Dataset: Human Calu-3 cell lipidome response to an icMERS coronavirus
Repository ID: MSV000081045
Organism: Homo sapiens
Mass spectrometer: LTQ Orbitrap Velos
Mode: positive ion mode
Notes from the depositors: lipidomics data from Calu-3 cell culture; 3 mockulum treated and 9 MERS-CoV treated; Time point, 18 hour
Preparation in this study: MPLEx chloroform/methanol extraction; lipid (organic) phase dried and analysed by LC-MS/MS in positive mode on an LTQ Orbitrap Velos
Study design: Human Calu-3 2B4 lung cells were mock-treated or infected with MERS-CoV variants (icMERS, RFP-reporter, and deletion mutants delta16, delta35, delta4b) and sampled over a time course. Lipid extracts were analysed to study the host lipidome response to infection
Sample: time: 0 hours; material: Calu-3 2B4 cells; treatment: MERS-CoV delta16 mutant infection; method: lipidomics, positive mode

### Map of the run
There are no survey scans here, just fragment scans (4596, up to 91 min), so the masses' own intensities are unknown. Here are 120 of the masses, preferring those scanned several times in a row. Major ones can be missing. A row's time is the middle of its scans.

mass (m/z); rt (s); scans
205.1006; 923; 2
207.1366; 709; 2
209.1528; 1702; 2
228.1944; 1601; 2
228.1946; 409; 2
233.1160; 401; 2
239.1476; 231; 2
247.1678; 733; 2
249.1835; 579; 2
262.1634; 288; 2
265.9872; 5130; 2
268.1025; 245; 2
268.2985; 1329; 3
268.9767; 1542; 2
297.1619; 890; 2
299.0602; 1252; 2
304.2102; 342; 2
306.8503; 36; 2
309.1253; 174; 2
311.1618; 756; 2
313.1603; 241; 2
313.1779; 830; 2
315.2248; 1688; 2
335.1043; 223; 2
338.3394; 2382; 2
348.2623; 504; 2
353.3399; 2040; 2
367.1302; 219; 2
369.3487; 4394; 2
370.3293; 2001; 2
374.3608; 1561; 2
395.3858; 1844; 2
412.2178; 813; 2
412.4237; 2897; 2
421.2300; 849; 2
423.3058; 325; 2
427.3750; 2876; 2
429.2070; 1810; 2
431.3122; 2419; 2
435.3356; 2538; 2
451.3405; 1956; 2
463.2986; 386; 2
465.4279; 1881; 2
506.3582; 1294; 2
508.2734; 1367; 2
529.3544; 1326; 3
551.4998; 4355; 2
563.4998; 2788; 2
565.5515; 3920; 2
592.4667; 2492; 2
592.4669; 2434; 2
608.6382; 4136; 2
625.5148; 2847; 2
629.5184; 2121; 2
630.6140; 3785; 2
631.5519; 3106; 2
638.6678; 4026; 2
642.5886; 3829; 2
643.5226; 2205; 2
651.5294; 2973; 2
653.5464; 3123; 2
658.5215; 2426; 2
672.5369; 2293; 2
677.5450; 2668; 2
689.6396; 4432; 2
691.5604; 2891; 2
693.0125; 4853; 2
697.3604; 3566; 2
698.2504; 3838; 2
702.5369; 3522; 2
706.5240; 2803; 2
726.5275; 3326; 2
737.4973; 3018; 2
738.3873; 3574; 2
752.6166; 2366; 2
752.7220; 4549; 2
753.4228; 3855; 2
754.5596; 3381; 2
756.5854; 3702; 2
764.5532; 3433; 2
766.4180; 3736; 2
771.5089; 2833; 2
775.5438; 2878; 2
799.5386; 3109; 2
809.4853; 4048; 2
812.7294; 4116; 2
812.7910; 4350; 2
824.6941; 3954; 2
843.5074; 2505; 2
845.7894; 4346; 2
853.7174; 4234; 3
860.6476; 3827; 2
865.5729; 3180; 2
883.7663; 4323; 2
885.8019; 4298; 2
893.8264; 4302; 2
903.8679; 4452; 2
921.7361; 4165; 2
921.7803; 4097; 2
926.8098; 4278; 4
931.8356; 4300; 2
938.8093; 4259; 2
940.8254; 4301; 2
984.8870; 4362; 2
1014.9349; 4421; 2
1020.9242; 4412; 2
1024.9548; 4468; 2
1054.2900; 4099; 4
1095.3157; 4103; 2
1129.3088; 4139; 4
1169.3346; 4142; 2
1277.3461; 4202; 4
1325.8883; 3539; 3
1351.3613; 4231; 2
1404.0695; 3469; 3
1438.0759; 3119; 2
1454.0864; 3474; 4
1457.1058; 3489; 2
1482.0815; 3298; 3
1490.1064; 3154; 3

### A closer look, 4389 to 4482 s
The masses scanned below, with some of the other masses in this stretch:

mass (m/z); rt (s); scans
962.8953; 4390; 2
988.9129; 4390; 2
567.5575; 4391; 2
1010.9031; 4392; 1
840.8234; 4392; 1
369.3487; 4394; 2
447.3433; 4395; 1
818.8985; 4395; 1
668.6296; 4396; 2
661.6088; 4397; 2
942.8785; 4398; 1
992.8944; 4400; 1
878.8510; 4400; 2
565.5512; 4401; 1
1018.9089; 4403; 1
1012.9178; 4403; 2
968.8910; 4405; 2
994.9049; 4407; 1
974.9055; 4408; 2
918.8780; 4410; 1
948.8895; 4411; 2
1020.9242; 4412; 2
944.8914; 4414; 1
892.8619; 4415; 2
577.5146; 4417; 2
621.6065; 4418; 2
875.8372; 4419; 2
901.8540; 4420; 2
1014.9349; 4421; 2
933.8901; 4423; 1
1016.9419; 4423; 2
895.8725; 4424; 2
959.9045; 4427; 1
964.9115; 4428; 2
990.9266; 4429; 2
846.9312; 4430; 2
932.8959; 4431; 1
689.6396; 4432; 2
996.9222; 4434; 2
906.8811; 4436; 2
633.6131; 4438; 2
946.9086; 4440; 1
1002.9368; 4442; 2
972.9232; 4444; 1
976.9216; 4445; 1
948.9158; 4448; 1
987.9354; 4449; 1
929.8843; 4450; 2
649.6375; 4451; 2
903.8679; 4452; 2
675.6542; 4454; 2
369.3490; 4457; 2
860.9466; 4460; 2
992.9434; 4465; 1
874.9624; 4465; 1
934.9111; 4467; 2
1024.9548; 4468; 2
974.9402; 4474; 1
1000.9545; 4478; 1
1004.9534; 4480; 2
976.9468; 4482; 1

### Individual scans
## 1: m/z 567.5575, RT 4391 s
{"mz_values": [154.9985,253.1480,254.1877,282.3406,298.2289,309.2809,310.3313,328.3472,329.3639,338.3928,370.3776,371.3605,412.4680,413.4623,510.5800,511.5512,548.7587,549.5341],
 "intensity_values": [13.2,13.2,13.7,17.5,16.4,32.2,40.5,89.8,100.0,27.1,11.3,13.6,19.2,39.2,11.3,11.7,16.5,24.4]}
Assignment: Best ion formula, uncertain: C39H71N2+. A better scan would help confirm this.

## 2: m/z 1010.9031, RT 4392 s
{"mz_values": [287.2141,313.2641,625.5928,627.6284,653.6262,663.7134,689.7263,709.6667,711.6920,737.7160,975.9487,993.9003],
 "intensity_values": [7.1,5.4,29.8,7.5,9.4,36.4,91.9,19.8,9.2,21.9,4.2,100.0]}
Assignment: Best ion formula, uncertain: C65H120NO6+. A better scan would help confirm this.

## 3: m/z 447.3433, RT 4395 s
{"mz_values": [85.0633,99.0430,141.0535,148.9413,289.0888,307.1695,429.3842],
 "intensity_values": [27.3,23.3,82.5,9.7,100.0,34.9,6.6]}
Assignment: Best ion formula, uncertain: C28H47O4+. A better scan would help confirm this. Much of the strong signal is not assigned to this ion.

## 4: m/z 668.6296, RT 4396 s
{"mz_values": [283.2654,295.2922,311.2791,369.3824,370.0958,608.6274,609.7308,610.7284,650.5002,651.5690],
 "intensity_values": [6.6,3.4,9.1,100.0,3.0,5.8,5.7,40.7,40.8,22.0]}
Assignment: Ion formula C45H82NO2+; adduct and structure open. A better scan would help confirm this.

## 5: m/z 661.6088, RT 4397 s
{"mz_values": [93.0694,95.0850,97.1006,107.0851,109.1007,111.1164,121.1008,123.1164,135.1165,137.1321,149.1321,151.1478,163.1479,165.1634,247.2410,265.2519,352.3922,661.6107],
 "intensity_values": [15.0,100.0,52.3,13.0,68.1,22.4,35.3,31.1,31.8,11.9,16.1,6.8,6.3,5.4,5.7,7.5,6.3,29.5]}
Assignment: Best ion formula, uncertain: C43H81O4+.
Fragment ions: 93.0694 = C7H9+ | 95.0850 = C7H11+ | 97.1006 = C7H13+ | 107.0851 = C8H11+ | 109.1007 = C8H13+ | 111.1164 = C8H15+ | 121.1008 = C9H13+ | 123.1164 = C9H15+ | 135.1165 = C10H15+ | 137.1321 = C10H17+ | 149.1321 = C11H17+ | 151.1478 = C11H19+ | 163.1479 = C12H19+ | 165.1634 = C12H21+ | 247.2410 = C18H31+ | 265.2519 = C18H33O+ | 661.6107 = C43H81O4+ precursor

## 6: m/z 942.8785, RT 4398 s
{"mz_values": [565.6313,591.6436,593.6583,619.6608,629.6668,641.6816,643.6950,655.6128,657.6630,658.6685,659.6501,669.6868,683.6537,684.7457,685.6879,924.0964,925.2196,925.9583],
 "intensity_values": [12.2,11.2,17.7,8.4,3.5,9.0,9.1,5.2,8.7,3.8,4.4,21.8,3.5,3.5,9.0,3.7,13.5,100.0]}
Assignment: Best ion formula, uncertain: C61H116NO5+.

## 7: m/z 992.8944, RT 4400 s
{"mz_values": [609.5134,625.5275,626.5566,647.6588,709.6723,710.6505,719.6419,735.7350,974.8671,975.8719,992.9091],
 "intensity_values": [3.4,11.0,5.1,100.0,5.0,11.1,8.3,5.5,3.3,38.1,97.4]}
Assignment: Best ion formula, uncertain: C65H118NO5+.

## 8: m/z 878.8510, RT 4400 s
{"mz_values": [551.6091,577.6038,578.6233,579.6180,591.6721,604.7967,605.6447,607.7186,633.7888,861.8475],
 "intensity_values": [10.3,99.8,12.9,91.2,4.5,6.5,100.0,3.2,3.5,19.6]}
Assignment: Best ion formula, uncertain: C56H112NO5+. A better scan would help confirm this.

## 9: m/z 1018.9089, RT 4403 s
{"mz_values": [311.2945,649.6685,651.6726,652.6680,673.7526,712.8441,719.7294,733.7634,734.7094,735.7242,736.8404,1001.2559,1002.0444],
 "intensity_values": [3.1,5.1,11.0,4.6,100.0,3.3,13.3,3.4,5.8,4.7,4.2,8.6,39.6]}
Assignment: Best ion formula, uncertain: C67H120NO5+. A better scan would help confirm this.

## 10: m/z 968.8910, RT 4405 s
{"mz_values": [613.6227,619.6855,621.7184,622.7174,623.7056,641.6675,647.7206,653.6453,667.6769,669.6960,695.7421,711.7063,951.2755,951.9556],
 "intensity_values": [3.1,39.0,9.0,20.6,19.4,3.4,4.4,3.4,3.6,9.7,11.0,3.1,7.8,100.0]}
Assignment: Best ion formula, uncertain: C63H118NO5+. A better scan would help confirm this.

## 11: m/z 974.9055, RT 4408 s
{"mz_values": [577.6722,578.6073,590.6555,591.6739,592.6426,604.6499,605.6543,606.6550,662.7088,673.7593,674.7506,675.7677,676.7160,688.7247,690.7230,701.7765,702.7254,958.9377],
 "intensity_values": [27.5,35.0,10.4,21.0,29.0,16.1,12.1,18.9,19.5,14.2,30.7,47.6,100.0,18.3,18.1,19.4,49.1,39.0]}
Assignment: Best ion formula, uncertain: C62H120NO6+.

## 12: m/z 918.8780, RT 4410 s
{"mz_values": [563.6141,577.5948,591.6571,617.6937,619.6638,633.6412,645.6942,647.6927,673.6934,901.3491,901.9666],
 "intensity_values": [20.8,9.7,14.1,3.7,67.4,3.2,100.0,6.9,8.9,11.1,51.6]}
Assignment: Best ion formula, uncertain: C59H116NO5+. A better scan would help confirm this.

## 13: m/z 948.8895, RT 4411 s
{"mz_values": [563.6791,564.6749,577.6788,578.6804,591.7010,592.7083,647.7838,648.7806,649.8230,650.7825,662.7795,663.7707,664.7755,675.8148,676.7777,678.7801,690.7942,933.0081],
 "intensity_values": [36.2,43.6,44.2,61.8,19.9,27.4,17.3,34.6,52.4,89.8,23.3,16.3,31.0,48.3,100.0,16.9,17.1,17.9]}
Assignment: Best ion formula, uncertain: C60H118NO6+.

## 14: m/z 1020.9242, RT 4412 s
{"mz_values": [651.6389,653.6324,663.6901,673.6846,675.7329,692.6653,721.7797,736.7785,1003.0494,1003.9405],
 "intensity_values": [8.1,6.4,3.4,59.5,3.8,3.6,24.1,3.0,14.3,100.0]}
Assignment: Best ion formula, uncertain: C67H122NO5+. A better scan would help confirm this.

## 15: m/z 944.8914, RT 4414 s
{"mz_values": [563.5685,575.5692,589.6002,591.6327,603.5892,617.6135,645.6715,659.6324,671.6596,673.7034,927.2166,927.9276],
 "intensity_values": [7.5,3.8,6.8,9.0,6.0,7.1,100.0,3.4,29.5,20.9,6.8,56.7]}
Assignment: Best ion formula, uncertain: C61H118NO5+. A better scan would help confirm this.

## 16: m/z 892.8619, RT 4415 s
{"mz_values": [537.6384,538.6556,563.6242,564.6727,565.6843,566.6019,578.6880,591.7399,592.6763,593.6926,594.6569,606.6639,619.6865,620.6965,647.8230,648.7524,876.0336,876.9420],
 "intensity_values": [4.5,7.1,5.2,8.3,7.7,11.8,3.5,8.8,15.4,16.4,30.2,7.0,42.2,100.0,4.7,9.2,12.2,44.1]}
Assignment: Best ion formula, uncertain: C57H114NO5+. A better scan would help confirm this.

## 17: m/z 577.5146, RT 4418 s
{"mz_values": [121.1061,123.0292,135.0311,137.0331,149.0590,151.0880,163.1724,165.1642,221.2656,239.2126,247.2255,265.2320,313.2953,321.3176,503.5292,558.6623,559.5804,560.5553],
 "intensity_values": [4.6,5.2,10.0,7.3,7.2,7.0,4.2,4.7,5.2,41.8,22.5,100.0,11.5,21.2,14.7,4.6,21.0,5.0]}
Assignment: Ion formula C37H69O4+; adduct and structure open. A better scan would help confirm this.

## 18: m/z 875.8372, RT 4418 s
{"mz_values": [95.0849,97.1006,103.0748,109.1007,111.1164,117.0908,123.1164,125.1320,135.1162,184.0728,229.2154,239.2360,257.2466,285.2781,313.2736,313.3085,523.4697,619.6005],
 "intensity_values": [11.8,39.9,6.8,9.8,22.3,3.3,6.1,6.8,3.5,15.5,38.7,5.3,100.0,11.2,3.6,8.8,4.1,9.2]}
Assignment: C57H111O5+; most likely C57H110O5 as [M+H]+. No structure assigned.
Fragment ions: 95.0849 = C7H11+ | 97.1006 = C7H13+ | 103.0748 = C5H11O2+ | 109.1007 = C8H13+ | 111.1164 = C8H15+ | 123.1164 = C9H15+ | 125.1320 = C9H17+ | 229.2154 = C14H29O2+ | 239.2360 = C16H31O+ | 257.2466 = C16H33O2+ | 285.2781 = C18H37O2+ | 313.3085 = C20H41O2+ | 523.4697 = C33H63O4+ | 619.6005 = C41H79O3+

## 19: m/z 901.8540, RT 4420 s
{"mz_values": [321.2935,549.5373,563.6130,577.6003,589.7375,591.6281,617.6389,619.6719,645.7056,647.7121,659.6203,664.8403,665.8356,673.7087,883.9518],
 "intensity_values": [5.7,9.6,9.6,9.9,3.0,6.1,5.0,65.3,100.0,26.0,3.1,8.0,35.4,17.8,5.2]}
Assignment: Best ion formula, uncertain: C59H113O5+. A better scan would help confirm this.

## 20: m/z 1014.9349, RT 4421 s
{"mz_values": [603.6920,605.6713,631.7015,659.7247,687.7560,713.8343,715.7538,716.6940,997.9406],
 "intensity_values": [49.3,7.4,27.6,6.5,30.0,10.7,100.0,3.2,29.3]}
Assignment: Best ion formula, uncertain: C65H124NO6+.
Fragment ions: 997.9406 = C65H123NO5+•

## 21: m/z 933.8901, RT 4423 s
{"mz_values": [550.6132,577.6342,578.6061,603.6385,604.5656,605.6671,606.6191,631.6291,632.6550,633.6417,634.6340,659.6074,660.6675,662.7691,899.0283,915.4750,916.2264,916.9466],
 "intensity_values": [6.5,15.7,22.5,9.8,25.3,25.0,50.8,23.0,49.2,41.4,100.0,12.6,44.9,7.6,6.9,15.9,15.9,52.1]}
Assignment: Best ion formula, uncertain: C59H117N2O5+. A better scan would help confirm this.
Fragment ions: 604.5656 = C39H74NO3+ | 605.6671 = C41H85N2+ | 606.6191 = C40H80NO2+

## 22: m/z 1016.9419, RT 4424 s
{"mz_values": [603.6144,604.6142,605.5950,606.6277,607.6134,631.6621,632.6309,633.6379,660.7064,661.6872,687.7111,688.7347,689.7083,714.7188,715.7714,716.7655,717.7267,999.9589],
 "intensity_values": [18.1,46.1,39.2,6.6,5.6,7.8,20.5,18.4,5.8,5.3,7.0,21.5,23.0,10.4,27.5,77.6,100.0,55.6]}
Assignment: Best ion formula, uncertain: C65H124NO6+. What was isolated is the M+2 isotope of that ion.

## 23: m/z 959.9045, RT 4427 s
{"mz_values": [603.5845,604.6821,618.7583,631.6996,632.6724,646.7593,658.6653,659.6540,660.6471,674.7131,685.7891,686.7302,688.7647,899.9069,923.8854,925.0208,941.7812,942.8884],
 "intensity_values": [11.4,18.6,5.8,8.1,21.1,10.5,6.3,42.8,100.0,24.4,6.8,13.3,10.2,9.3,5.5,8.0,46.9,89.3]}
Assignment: Best ion formula, uncertain: C61H119N2O5+. Another ion of the same compound would help confirm this.

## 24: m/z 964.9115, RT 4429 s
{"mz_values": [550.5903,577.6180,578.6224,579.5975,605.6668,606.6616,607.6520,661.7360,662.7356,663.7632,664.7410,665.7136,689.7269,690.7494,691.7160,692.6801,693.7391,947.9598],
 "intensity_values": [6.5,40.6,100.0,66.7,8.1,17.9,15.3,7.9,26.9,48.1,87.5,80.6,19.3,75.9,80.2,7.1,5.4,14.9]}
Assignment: Best ion formula, uncertain: C61H120NO6+. What was isolated is the M+2 isotope of that ion.

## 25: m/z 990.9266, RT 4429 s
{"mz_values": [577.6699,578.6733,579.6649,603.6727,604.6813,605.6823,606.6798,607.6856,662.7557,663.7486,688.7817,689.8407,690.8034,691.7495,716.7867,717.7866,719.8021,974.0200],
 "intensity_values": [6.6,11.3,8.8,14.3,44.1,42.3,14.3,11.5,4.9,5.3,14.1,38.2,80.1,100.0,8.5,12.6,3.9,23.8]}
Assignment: Best ion formula, uncertain: C63H122NO6+. What was isolated is the M+2 isotope of that ion.

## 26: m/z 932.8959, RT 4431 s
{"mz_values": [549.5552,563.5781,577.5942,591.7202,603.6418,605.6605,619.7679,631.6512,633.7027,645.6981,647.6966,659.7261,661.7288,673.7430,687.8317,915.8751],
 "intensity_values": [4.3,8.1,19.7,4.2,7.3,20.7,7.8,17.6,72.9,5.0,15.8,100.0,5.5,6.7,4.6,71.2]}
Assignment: Best ion formula, uncertain: C60H118NO5+.
Fragment ions: 603.6418 = C42H83O+ | 915.8751 = C60H115O5+ (NH3 lost)

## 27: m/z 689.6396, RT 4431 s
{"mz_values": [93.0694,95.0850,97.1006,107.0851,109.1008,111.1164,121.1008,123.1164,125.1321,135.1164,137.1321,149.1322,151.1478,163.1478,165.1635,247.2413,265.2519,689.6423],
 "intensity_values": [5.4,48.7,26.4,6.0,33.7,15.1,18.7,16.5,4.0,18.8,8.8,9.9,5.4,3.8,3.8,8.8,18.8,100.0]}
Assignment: Best ion formula, uncertain: C45H85O4+.
Fragment ions: 93.0694 = C7H9+ | 95.0850 = C7H11+ | 97.1006 = C7H13+ | 107.0851 = C8H11+ | 109.1008 = C8H13+ | 111.1164 = C8H15+ | 121.1008 = C9H13+ | 123.1164 = C9H15+ | 125.1321 = C9H17+ | 135.1164 = C10H15+ | 137.1321 = C10H17+ | 149.1322 = C11H17+ | 151.1478 = C11H19+ | 163.1478 = C12H19+ | 165.1635 = C12H21+ | 247.2413 = C18H31+ | 265.2519 = C18H33O+ | 689.6423 = C45H85O4+ precursor

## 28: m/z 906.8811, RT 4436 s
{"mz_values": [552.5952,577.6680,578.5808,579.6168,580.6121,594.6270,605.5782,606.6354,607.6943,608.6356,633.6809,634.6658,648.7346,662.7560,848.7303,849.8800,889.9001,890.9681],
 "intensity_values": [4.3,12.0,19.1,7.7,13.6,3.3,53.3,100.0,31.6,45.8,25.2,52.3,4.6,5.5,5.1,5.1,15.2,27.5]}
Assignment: Best ion formula, uncertain: C58H116NO5+. A better scan would help confirm this.

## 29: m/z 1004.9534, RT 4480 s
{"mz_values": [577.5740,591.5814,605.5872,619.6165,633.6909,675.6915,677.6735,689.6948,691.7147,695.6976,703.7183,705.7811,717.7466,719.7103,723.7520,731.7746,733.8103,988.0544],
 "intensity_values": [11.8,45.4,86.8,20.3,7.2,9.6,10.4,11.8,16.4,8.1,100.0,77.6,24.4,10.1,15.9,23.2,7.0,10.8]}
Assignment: Best ion formula, uncertain: C64H126NO6+. Class: Glycerolipids.
Fragment ions: 605.5872 = C40H77O3+ | 633.6909 = C44H89O+ | 705.7811 = C49H101O+ | 717.7466 = C49H97O2+

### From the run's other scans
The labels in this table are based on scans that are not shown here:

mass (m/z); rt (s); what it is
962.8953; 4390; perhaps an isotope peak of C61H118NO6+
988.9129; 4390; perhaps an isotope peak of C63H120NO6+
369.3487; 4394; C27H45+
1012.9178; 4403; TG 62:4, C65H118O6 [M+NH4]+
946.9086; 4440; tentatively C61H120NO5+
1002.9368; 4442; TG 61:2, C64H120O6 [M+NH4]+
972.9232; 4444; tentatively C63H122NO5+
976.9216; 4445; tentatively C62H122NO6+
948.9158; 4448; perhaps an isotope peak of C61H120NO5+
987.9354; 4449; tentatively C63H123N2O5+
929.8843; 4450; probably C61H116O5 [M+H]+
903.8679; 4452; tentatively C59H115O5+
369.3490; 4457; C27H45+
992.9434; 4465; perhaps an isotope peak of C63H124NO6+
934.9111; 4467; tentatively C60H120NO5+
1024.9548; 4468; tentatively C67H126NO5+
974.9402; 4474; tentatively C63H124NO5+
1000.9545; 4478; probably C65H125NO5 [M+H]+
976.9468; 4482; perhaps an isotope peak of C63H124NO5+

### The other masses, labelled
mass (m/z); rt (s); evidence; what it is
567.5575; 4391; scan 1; tentatively C39H71N2+
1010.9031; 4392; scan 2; tentatively C65H120NO6+
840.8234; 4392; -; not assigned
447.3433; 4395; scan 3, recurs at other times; tentatively C28H47O4+ (the spectrum may be mixed) (perhaps background, or a peak's tail)
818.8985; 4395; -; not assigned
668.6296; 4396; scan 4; probably C45H82NO2+
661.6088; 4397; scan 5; tentatively C43H81O4+
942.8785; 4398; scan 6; tentatively C61H116NO5+
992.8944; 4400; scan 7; tentatively C65H118NO5+
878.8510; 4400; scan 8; tentatively C56H112NO5+
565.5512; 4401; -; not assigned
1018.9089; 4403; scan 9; tentatively C67H120NO5+
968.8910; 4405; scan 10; tentatively C63H118NO5+
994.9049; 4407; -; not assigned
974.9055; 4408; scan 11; tentatively C62H120NO6+
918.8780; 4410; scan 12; tentatively C59H116NO5+
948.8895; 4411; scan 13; tentatively C60H118NO6+
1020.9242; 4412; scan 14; tentatively C67H122NO5+
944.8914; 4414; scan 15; tentatively C61H118NO5+
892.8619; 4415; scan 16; tentatively C57H114NO5+
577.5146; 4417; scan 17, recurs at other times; probably C37H69O4+ (perhaps background, or a peak's tail)
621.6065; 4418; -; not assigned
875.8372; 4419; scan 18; probably C57H110O5 [M+H]+
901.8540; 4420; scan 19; tentatively C59H113O5+
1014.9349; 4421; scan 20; tentatively C65H124NO6+
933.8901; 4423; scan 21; tentatively C59H117N2O5+
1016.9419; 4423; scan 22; perhaps an isotope peak of C65H124NO6+
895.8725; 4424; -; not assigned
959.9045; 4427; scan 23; tentatively C61H119N2O5+
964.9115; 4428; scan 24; perhaps an isotope peak of C61H120NO6+
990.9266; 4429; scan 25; perhaps an isotope peak of C63H122NO6+
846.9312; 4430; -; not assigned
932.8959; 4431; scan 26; tentatively C60H118NO5+
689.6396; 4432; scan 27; tentatively C45H85O4+
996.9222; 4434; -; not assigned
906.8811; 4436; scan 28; tentatively C58H116NO5+
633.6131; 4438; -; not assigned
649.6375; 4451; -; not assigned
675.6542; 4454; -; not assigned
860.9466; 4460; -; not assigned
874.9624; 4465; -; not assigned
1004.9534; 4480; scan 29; tentatively C64H126NO6+